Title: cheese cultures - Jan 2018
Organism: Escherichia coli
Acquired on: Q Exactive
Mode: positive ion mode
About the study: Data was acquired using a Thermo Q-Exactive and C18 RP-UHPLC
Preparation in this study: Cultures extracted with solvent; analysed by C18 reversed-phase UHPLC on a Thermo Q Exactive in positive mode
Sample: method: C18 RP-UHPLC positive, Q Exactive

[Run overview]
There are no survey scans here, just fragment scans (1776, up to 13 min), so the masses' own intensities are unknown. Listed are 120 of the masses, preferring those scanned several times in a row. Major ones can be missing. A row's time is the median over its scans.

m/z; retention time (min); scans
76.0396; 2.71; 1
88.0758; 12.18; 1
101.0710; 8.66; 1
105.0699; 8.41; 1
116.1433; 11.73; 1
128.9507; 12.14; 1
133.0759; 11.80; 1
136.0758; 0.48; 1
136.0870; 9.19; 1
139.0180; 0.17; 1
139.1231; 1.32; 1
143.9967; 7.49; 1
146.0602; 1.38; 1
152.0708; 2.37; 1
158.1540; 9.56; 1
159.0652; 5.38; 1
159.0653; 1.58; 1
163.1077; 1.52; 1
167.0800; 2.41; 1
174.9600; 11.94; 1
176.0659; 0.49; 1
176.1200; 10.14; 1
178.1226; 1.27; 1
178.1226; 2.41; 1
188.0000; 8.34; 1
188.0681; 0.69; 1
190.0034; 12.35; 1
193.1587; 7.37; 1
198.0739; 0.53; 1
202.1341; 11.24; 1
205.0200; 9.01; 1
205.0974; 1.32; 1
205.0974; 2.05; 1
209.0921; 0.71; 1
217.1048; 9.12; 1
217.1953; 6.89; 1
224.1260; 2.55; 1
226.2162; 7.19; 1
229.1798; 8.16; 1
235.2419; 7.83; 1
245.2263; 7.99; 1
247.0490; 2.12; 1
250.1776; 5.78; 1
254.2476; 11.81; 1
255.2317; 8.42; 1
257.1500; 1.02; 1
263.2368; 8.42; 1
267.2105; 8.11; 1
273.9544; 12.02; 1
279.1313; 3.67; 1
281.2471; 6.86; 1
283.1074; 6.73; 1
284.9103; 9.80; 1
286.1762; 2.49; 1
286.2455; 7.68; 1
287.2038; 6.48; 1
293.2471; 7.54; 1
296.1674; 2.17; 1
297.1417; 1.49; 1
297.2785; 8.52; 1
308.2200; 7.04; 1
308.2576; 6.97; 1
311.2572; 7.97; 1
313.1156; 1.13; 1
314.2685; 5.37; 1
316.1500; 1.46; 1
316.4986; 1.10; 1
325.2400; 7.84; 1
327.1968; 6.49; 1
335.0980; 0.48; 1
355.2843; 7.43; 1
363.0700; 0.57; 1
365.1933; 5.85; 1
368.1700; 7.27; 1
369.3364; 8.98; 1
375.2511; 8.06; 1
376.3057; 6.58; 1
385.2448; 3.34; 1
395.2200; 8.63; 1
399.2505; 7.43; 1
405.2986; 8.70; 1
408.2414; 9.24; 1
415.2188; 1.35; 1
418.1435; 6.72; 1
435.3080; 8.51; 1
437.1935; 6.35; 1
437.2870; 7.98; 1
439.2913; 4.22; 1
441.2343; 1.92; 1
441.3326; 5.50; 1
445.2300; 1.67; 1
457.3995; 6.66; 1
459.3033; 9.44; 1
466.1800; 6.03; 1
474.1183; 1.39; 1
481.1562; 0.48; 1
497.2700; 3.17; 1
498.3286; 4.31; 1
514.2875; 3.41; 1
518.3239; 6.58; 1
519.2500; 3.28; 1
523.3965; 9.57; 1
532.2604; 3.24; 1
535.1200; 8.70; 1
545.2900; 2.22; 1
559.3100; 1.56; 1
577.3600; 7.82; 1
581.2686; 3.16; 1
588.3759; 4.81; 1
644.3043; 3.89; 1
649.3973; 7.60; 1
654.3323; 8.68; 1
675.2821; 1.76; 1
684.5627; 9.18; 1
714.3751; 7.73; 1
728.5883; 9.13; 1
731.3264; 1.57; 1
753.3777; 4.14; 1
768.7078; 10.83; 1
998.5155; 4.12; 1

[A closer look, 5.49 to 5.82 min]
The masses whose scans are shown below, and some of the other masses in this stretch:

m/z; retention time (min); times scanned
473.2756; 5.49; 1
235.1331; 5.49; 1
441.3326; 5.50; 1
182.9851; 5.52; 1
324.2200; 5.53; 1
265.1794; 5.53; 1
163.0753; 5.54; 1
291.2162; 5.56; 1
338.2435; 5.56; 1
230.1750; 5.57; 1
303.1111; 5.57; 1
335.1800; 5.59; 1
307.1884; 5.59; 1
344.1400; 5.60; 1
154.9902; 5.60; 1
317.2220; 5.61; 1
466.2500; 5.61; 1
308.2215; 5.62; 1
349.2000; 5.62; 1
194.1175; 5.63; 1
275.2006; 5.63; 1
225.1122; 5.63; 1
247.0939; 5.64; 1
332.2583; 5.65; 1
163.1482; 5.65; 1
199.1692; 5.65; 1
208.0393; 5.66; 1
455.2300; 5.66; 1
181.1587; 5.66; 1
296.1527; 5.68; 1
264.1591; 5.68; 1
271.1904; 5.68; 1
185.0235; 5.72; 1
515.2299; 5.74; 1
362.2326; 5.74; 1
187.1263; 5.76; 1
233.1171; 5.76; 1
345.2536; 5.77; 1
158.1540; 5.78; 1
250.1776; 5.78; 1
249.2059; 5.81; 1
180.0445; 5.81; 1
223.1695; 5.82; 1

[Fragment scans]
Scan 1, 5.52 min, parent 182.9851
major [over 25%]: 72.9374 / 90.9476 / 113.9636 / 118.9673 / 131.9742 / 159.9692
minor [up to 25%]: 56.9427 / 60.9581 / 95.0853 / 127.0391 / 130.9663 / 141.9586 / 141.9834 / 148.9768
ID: Reads as inorganic or metal-containing ion. Confidence 0.80.

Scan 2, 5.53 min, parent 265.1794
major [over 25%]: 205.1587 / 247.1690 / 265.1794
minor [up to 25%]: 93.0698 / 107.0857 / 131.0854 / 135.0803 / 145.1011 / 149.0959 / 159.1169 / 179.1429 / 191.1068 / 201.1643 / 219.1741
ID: Ion formula C16H25O3+; adduct and structure open. Confidence 1.00.
Peak assignments: 93.0698 = C7H9+ (C9H16O3 lost); 107.0857 = C8H11+ (C8H14O3 lost); 131.0854 = C10H11+ (C6H14O3 lost); 135.0803 = C9H11O+ (C7H14O2 lost); 145.1011 = C11H13+ (C5H12O3 lost); 149.0959 = C10H13O+ (C6H12O2 lost); 159.1169 = C12H15+ (C4H10O3 lost); 179.1429 = C12H19O+ (C4H6O2 lost); 191.1068 = C12H15O2+ (C4H10O lost); 201.1643 = C15H21+ (CH2O2 + H2O lost); 205.1587 = C14H21O+ (C2H4O2 lost); 219.1741 = C15H23O+ (CH2O2 lost); 247.1690 = C16H23O2+ (H2O lost); 265.1794 = C16H25O3+ (precursor)

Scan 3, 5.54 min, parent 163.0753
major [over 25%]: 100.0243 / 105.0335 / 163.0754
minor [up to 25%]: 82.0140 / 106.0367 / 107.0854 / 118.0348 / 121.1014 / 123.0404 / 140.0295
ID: Ion formula C10H11O2+; adduct and structure open. Confidence 0.98.
Peak assignments: 105.0335 = C7H5O+ (C3H6O lost); 107.0854 = C8H11+ (C2O2 lost); 163.0754 = C10H11O2+ (precursor)

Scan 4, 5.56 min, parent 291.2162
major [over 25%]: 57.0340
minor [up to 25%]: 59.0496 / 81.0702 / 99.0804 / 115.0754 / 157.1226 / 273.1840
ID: Ion C15H31O5+, likely [M+H]+ of C15H30O5; structure open. Confidence 0.89.
Peak assignments: 57.0340 = C3H5O+; 59.0496 = C3H7O+; 81.0702 = C6H9+; 99.0804 = C6H11O+ (C9H20O4 lost); 115.0754 = C6H11O2+ (C9H20O3 lost); 157.1226 = C9H17O2+ (C6H14O3 lost)
Ranked candidates: C=CCOCC(C)OCC(C)OCC(C)OCC(C)O as [M+H]+, p=0.34; 2-[2-[2-(2-prop-2-enoxypropoxy)propoxy]propoxy]propan-1-ol, C=CCOC(C)COC(C)COC(C)COC(C)CO as [M+H]+, p=0.12; PPG (5), CC(O)COC(C)COC(C)COC(C)COC(C)CO as [M+H-H2O]+, p=0.07; other, p=0.47

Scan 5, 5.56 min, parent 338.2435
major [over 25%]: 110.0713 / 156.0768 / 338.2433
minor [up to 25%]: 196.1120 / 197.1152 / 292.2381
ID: C18H31N3O3, [M+H]+, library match (level 2). SMILES N(C(=O)CCCCCCCCCCC)C(Cc1c[nH]cn1)C(=O)O The spectrum does not separate it from His-C12:0.
Peak assignments: 110.0713 = C5H8N3+; 156.0768 = C6H10N3O2+ (C12H22O lost); 292.2381 = C17H30N3O+ (CH2O2 lost); 338.2433 = C18H32N3O3+ (precursor)

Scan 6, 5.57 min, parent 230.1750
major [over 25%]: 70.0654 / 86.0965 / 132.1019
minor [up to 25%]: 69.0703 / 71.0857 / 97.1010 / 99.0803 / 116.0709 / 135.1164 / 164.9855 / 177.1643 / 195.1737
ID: Ion C12H24NO3+, likely [M+H]+ of C12H23NO3; structure open. Confidence 0.92. Class: Carboxylic acids and derivatives. A better scan would help confirm this.
Peak assignments: 69.0703 = C5H9+ (C7H15NO3 lost); 70.0654 = C4H8N+ (C8H16O3 lost); 71.0857 = C5H11+ (C7H13NO3 lost); 86.0965 = C5H12N+ (C7H12O3 lost); 97.1010 = C7H13+ (C5H11NO3 lost); 99.0803 = C6H11O+ (C6H13NO2 lost); 116.0709 = C5H10NO2+ (C7H14O lost); 132.1019 = C6H14NO2+ (C6H10O lost); 135.1164 = C10H15+

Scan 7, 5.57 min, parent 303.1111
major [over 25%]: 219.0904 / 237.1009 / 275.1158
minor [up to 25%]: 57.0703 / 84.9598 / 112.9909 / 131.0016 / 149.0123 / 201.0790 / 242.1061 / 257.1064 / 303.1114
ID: Reads as metal adduct ion. Confidence 0.71.

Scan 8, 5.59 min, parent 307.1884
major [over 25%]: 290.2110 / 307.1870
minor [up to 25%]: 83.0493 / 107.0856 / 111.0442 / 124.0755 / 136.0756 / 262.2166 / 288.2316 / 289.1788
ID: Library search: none. Formula: undetermined. Mass differences fit H2O to 289.1788. Fragments with one fitting formula: 111.0442 C6H7O2+, 83.0493 C5H7O+.

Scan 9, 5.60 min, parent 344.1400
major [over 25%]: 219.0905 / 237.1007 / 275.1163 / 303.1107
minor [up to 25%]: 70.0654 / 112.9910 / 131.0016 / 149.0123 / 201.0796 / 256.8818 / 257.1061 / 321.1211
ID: Reads as metal adduct ion. Confidence 0.73.

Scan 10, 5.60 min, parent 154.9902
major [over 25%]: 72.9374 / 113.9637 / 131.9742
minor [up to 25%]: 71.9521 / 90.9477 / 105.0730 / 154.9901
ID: Reads as inorganic or metal-containing ion. Confidence 0.80.

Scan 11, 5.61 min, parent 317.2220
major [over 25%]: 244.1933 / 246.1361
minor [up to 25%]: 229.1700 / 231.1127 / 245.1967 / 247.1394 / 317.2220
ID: Ion C19H29N2O2+, likely [M+H]+ of C19H28N2O2; structure open. Confidence 0.85.
Peak assignments: 229.1700 = C15H21N2+ (C4H8O2 lost); 231.1127 = C13H15N2O2+ (C6H14 lost); 244.1933 = C16H24N2+•; 246.1361 = C14H18N2O2+•; 317.2220 = C19H29N2O2+ (precursor)

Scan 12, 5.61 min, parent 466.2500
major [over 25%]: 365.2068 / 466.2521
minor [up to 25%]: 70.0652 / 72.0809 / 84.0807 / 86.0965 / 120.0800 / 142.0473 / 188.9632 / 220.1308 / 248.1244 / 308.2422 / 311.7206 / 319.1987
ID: Tentative composition C21H37N3NaO7+. A better scan would help confirm this. Confidence 0.68.
Peak assignments: 70.0652 = C4H8N+; 72.0809 = C4H10N+; 84.0807 = C5H10N+; 86.0965 = C5H12N+; 120.0800 = C8H10N+; 142.0473 = C4H9NNaO3+; 220.1308 = C11H19NNaO2+; 248.1244 = C9H18N3O5+; 308.2422 = C15H34NO5+ (C6H3N2NaO2 lost); 319.1987 = C16H28N2NaO3+ (C5H9NO4 lost); 365.2068 = C19H29N2O5+; 466.2521 = C21H37N3NaO7+ (precursor)

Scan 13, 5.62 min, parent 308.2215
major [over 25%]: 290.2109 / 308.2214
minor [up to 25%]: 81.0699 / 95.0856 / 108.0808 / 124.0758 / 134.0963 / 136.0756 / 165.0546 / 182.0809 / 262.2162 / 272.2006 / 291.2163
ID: Ion formula C18H30NO3+; adduct and structure open. Confidence 1.00.
Peak assignments: 81.0699 = C6H9+; 95.0856 = C7H11+; 108.0808 = C7H10N+; 124.0758 = C7H10NO+ (C11H20O2 lost); 134.0963 = C9H12N+ (C9H18O3 lost); 136.0756 = C8H10NO+ (C10H20O2 lost); 165.0546 = C9H9O3+ (C9H21N lost); 182.0809 = C9H12NO3+ (C9H18 lost); 262.2162 = C17H28NO+ (CH2O2 lost); 272.2006 = C18H26NO+ (2 H2O lost); 290.2109 = C18H28NO2+ (H2O lost); 308.2214 = C18H30NO3+ (precursor)

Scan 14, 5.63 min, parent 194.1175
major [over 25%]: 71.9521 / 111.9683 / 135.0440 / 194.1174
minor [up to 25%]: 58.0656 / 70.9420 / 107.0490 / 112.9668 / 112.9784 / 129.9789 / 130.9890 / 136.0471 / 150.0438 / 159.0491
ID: Ion C11H16NO2+, likely [M]+ of C11H16NO2; structure open.

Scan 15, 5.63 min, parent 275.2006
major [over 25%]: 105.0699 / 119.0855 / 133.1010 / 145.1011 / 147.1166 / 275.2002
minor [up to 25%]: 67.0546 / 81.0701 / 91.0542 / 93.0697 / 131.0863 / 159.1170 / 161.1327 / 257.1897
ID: Ion formula C18H27O2+; adduct and structure open. Confidence 1.00. Class: Fatty Acyls.
Peak assignments: 67.0546 = C5H7+; 81.0701 = C6H9+ (C12H18O2 lost); 91.0542 = C7H7+ (C11H20O2 lost); 93.0697 = C7H9+ (C11H18O2 lost); 105.0699 = C8H9+ (C10H18O2 lost); 119.0855 = C9H11+ (C9H16O2 lost); 131.0863 = C10H11+ (C8H16O2 lost); 133.1010 = C10H13+ (C8H14O2 lost); 145.1011 = C11H13+ (C7H14O2 lost); 147.1166 = C11H15+ (C7H12O2 lost); 159.1170 = C12H15+ (C6H12O2 lost); 161.1327 = C12H17+ (C6H10O2 lost); 257.1897 = C18H25O+ (H2O lost); 275.2002 = C18H27O2+ (precursor)

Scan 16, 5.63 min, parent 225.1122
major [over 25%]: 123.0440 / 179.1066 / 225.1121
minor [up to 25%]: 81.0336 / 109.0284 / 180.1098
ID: Ion C12H17O4+, likely [M+H]+ of C12H16O4; structure open. Confidence 0.99.
Peak assignments: 81.0336 = C5H5O+ (C7H12O3 lost); 109.0284 = C6H5O2+ (C6H12O2 lost); 123.0440 = C7H7O2+ (C5H10O2 lost); 179.1066 = C11H15O2+ (CH2O2 lost); 225.1121 = C12H17O4+ (precursor)

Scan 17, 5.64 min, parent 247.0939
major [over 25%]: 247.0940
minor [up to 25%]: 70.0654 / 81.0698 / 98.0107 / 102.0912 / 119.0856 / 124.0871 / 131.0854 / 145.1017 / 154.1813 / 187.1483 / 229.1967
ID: Elutes with scan 16, and together they fit one molecule, C12H16O4, as [M+H]+ there and [M+Na]+ here. From this scan alone: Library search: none. Ranked ion formulas (unconfirmed): C10H11N6O2+, score 0.23. Fragments with one fitting formula: 145.1017 C11H13+, 131.0854 C10H11+, 124.0871 C6H10N3+, 119.0856 C9H11+, 102.0912 C5H12NO+, 81.0698 C6H9+, 70.0654 C4H8N+.

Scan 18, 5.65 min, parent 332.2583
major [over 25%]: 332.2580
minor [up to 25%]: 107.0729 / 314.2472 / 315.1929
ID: Ion formula C21H34NO2+; adduct and structure open. Confidence 0.97.
Peak assignments: 107.0729 = C7H9N+•; 314.2472 = C21H32NO+ (H2O lost); 332.2580 = C21H34NO2+ (precursor)

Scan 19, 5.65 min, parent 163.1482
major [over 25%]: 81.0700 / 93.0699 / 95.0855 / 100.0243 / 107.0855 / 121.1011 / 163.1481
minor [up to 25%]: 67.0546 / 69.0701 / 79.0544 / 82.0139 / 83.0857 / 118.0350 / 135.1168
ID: Ion formula C12H19+; adduct and structure open. May be an in-source fragment. Confidence 1.00.
Peak assignments: 67.0546 = C5H7+ (C7H12 lost); 69.0701 = C5H9+ (C7H10 lost); 79.0544 = C6H7+ (C6H12 lost); 81.0700 = C6H9+ (C6H10 lost); 83.0857 = C6H11+ (C6H8 lost); 93.0699 = C7H9+ (C5H10 lost); 95.0855 = C7H11+ (C5H8 lost); 107.0855 = C8H11+ (C4H8 lost); 121.1011 = C9H13+ (C3H6 lost); 135.1168 = C10H15+ (C2H4 lost); 163.1481 = C12H19+ (precursor)

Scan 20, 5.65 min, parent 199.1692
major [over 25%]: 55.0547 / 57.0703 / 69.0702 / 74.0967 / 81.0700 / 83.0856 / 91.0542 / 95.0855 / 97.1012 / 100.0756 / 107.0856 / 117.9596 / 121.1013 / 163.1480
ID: Ion formula C12H23O2+; adduct and structure open. Confidence 1.00.
Peak assignments: 55.0547 = C4H7+ (C8H16O2 lost); 57.0703 = C4H9+ (C8H14O2 lost); 69.0702 = C5H9+ (C7H14O2 lost); 81.0700 = C6H9+ (C6H14O2 lost); 83.0856 = C6H11+ (C6H12O2 lost); 91.0542 = C7H7+; 95.0855 = C7H11+ (C5H12O2 lost); 97.1012 = C7H13+ (C5H10O2 lost); 107.0856 = C8H11+; 121.1013 = C9H13+; 163.1480 = C12H19+ (2 H2O lost)

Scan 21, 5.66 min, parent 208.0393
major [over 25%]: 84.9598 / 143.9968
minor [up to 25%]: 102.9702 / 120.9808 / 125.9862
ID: Likely calcium adduct ion: CaC7H10N3O2+. Confidence 0.80.

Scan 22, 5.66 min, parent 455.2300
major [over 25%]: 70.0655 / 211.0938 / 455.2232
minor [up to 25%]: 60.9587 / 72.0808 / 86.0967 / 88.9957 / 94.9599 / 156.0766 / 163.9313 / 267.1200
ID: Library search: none. Formula: undetermined. Fragments with one fitting formula: 156.0766 C6H10N3O2+, 86.0967 C5H12N+, 72.0808 C4H10N+, 70.0655 C4H8N+.

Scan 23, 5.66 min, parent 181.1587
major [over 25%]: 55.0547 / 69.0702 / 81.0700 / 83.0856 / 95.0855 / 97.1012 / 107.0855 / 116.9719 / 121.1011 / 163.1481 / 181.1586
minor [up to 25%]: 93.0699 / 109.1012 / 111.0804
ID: Ion formula C12H21O+; adduct and structure open. Confidence 1.00.
Peak assignments: 55.0547 = C4H7+ (C8H14O lost); 69.0702 = C5H9+ (C7H12O lost); 81.0700 = C6H9+ (C6H12O lost); 83.0856 = C6H11+ (C6H10O lost); 93.0699 = C7H9+ (C5H12O lost); 95.0855 = C7H11+ (C5H10O lost); 97.1012 = C7H13+ (C5H8O lost); 107.0855 = C8H11+ (C4H10O lost); 109.1012 = C8H13+ (C4H8O lost); 111.0804 = C7H11O+ (C5H10 lost); 121.1011 = C9H13+ (C3H8O lost); 163.1481 = C12H19+ (H2O lost); 181.1586 = C12H21O+ (precursor)

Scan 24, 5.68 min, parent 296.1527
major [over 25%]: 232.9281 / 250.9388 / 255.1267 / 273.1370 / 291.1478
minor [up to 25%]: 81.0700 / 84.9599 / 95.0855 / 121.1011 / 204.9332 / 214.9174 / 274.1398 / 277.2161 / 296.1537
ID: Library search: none. Formula: undetermined. Fragments with one fitting formula: 121.1011 C9H13+, 95.0855 C7H11+, 81.0700 C6H9+.

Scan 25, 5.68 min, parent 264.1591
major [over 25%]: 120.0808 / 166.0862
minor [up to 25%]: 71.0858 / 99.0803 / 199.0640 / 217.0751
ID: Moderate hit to Phe-C6:0, CCCCCC(=O)NC(Cc1ccccc1)C(=O)O; C15H21NO3 as [M+H]+. The formula is firmer than the structure.
Peak assignments: 71.0858 = C5H11+ (C10H11NO3 lost); 99.0803 = C6H11O+ (C9H11NO2 lost); 120.0808 = C8H10N+ (C7H12O3 lost); 166.0862 = C9H12NO2+ (C6H10O lost)

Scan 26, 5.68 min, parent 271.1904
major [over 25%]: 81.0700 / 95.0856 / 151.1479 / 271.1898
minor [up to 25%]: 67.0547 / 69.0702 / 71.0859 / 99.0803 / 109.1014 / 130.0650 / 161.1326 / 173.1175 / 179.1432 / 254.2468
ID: Ion C15H27O4+, likely [M+H]+ of C15H26O4; structure open. Confidence 0.87.
Peak assignments: 67.0547 = C5H7+; 69.0702 = C5H9+; 71.0859 = C5H11+; 81.0700 = C6H9+ (C9H18O4 lost); 95.0856 = C7H11+ (C8H16O4 lost); 99.0803 = C6H11O+ (C9H16O3 lost); 109.1014 = C8H13+ (C7H14O4 lost); 151.1479 = C11H19+ (C4H8O4 lost); 161.1326 = C12H17+; 173.1175 = C9H17O3+ (C6H10O lost); 179.1432 = C12H19O+ (C3H8O3 lost); 271.1898 = C15H27O4+ (precursor)

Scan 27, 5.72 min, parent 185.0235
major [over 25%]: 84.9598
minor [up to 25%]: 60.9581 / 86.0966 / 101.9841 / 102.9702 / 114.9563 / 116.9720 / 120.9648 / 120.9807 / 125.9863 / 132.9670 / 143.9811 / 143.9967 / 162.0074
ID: Reads as inorganic or metal-containing ion. Confidence 0.80.

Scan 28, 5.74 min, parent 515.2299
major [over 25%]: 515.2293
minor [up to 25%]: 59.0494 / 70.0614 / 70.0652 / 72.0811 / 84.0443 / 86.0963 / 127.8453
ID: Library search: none. Formula: undetermined. Fragments with one fitting formula: 86.0963 C5H12N+, 84.0443 C4H6NO+, 72.0811 C4H10N+, 70.0652 C4H8N+, 59.0494 C3H7O+.

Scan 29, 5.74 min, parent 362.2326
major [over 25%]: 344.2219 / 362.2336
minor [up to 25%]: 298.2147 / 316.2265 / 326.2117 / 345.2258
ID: Ion C21H32NO4+, likely [M+H]+ of C21H31NO4; structure open. Confidence 0.77.
Peak assignments: 316.2265 = C20H30NO2+ (CH2O2 lost); 326.2117 = C21H28NO2+ (2 H2O lost); 344.2219 = C21H30NO3+ (H2O lost); 362.2336 = C21H32NO4+ (precursor)

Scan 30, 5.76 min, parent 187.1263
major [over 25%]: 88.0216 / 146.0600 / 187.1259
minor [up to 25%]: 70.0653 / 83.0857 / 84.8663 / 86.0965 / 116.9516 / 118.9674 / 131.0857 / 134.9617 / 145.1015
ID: Tentatively 3-cyclohexyl-1,1-dimethylthiourea, CN(C)C(=S)NC1CCCCC1 (C9H18N2S, [M+H]+). Confidence 0.52.
Peak assignments: 70.0653 = C4H8N+ (C5H11NS lost); 83.0857 = C6H11+ (C3H8N2S lost); 86.0965 = C5H12N+ (C4H7NS lost); 88.0216 = C3H6NS+ (C6H13N lost); 187.1259 = C9H19N2S+ (precursor)
Ranked candidates for C9H18N2S [M+H]+: 3-cyclohexyl-1,1-dimethylthiourea, CN(C)C(=S)NC1CCCCC1, p=0.52; other, p=0.48

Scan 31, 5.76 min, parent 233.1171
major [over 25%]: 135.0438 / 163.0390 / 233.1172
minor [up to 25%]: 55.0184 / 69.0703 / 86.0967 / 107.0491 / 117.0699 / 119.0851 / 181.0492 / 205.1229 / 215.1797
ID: Ion formula C14H17O3+; adduct and structure open. Confidence 1.00.
Peak assignments: 55.0184 = C3H3O+ (C11H14O2 lost); 69.0703 = C5H9+ (C9H8O3 lost); 107.0491 = C7H7O+ (C7H10O2 lost); 117.0699 = C9H9+ (C5H8O3 lost); 119.0851 = C9H11+ (C5H6O3 lost); 135.0438 = C8H7O2+ (C6H10O lost); 163.0390 = C9H7O3+ (C5H10 lost); 205.1229 = C13H17O2+ (CO lost); 233.1172 = C14H17O3+ (precursor)

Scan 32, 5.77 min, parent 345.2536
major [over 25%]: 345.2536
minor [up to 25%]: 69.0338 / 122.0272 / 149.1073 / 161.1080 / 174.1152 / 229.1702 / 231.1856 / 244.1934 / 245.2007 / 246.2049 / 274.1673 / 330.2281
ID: Ion C21H33N2O2+, likely [M+H]+ of C21H32N2O2; structure open. Confidence 0.76.
Peak assignments: 69.0338 = C4H5O+; 149.1073 = C9H13N2+ (C12H20O2 lost); 161.1080 = C10H13N2+ (C11H20O2 lost); 174.1152 = C11H14N2+•; 229.1702 = C15H21N2+ (C6H12O2 lost); 231.1856 = C15H23N2+ (C6H10O2 lost); 244.1934 = C16H24N2+•; 245.2007 = C16H25N2+ (C5H8O2 lost); 274.1673 = C16H22N2O2+•; 345.2536 = C21H33N2O2+ (precursor)

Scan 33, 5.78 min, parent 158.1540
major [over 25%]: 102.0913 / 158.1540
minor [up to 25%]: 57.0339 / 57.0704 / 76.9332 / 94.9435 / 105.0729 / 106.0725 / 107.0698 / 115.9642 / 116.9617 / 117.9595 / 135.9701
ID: Tentative composition C9H20NO+. Confidence 0.58.
Peak assignments: 57.0339 = C3H5O+ (C6H15N lost); 57.0704 = C4H9+ (C5H11NO lost); 102.0913 = C5H12NO+ (C4H8 lost); 158.1540 = C9H20NO+ (precursor)

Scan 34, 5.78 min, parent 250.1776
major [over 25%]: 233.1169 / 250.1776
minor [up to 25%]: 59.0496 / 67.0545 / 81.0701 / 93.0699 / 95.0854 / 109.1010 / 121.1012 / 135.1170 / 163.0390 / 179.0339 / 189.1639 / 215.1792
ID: Ion formula C13H25NNaO2+; adduct and structure open. Confidence 0.98. Class: Fatty Acyls. Another ion of the same compound would help confirm this.
Peak assignments: 59.0496 = C3H7O+ (C10H18NNaO lost); 67.0545 = C5H7+ (C8H18NNaO2 lost); 81.0701 = C6H9+ (C7H16NNaO2 lost); 93.0699 = C7H9+; 95.0854 = C7H11+ (C6H14NNaO2 lost); 109.1010 = C8H13+ (C5H12NNaO2 lost); 121.1012 = C9H13+; 135.1170 = C10H15+; 250.1776 = C13H25NNaO2+ (precursor)

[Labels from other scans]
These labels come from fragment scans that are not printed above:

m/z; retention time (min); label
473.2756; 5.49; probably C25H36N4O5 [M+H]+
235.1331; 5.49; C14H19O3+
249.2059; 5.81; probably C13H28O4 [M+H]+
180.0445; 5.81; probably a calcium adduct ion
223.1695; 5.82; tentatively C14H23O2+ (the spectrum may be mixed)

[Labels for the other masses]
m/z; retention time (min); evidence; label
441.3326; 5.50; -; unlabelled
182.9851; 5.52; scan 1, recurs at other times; probably an inorganic or metal-containing ion (perhaps background, or a peak's tail)
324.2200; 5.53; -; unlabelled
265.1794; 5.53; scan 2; C16H25O3+
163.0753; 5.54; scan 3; C10H11O2+
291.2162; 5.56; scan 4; probably C15H30O5 [M+H]+
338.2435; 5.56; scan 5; putatively CCCCCCCCCCCC(=O)NC(Cc1c[nH]cn1)C(=O)O or an isomer, C18H31N3O3 [M+H]+
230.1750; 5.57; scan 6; probably C12H23NO3 [M+H]+
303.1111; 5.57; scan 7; probably a metal adduct ion
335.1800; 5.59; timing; probably [M+2Na-H]+ of the molecule that gives 291.2162 (C15H30O5)
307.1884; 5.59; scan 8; unlabelled
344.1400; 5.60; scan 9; probably a metal adduct ion
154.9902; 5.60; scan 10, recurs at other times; probably an inorganic or metal-containing ion (perhaps background, or a peak's tail)
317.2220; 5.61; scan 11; probably C19H28N2O2 [M+H]+
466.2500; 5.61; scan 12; tentatively C21H37N3NaO7+
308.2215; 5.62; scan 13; C18H30NO3+
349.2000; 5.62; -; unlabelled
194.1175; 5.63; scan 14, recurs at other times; probably C11H16NO2 [M]+ (perhaps background, or a peak's tail)
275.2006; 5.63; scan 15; C18H27O2+
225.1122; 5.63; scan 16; probably C12H16O4 [M+H]+
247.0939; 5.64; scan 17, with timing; probably [M+Na]+ of the molecule that gives 225.1122 (C12H16O4)
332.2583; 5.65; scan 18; C21H34NO2+
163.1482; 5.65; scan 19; C12H19+
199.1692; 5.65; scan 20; C12H23O2+
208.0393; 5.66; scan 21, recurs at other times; probably a calcium adduct ion (perhaps background, or a peak's tail)
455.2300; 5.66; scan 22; unlabelled
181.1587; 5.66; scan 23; C12H21O+
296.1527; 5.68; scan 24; unlabelled
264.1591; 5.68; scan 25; tentatively Phe-C6:0 or an isomer, C15H21NO3 [M+H]+
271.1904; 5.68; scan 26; probably C15H26O4 [M+H]+
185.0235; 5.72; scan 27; probably an inorganic or metal-containing ion
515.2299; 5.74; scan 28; unlabelled
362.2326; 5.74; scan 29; probably C21H31NO4 [M+H]+
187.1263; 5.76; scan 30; tentatively 3-cyclohexyl-1,1-dimethylthiourea, C9H18N2S [M+H]+
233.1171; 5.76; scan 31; C14H17O3+
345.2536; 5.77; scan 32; probably C21H32N2O2 [M+H]+
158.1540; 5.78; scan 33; tentatively C9H20NO+
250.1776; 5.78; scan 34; probably C13H25NNaO2+

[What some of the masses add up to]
- At 5.56 min, 2 masses probably come from one molecule, C15H30O5: 291.2162 [M+H]+ and 335.1800 [M+2Na-H]+.
- At 5.63 min, 2 masses probably come from one molecule, C12H16O4: 225.1122 [M+H]+ and 247.0939 [M+Na]+.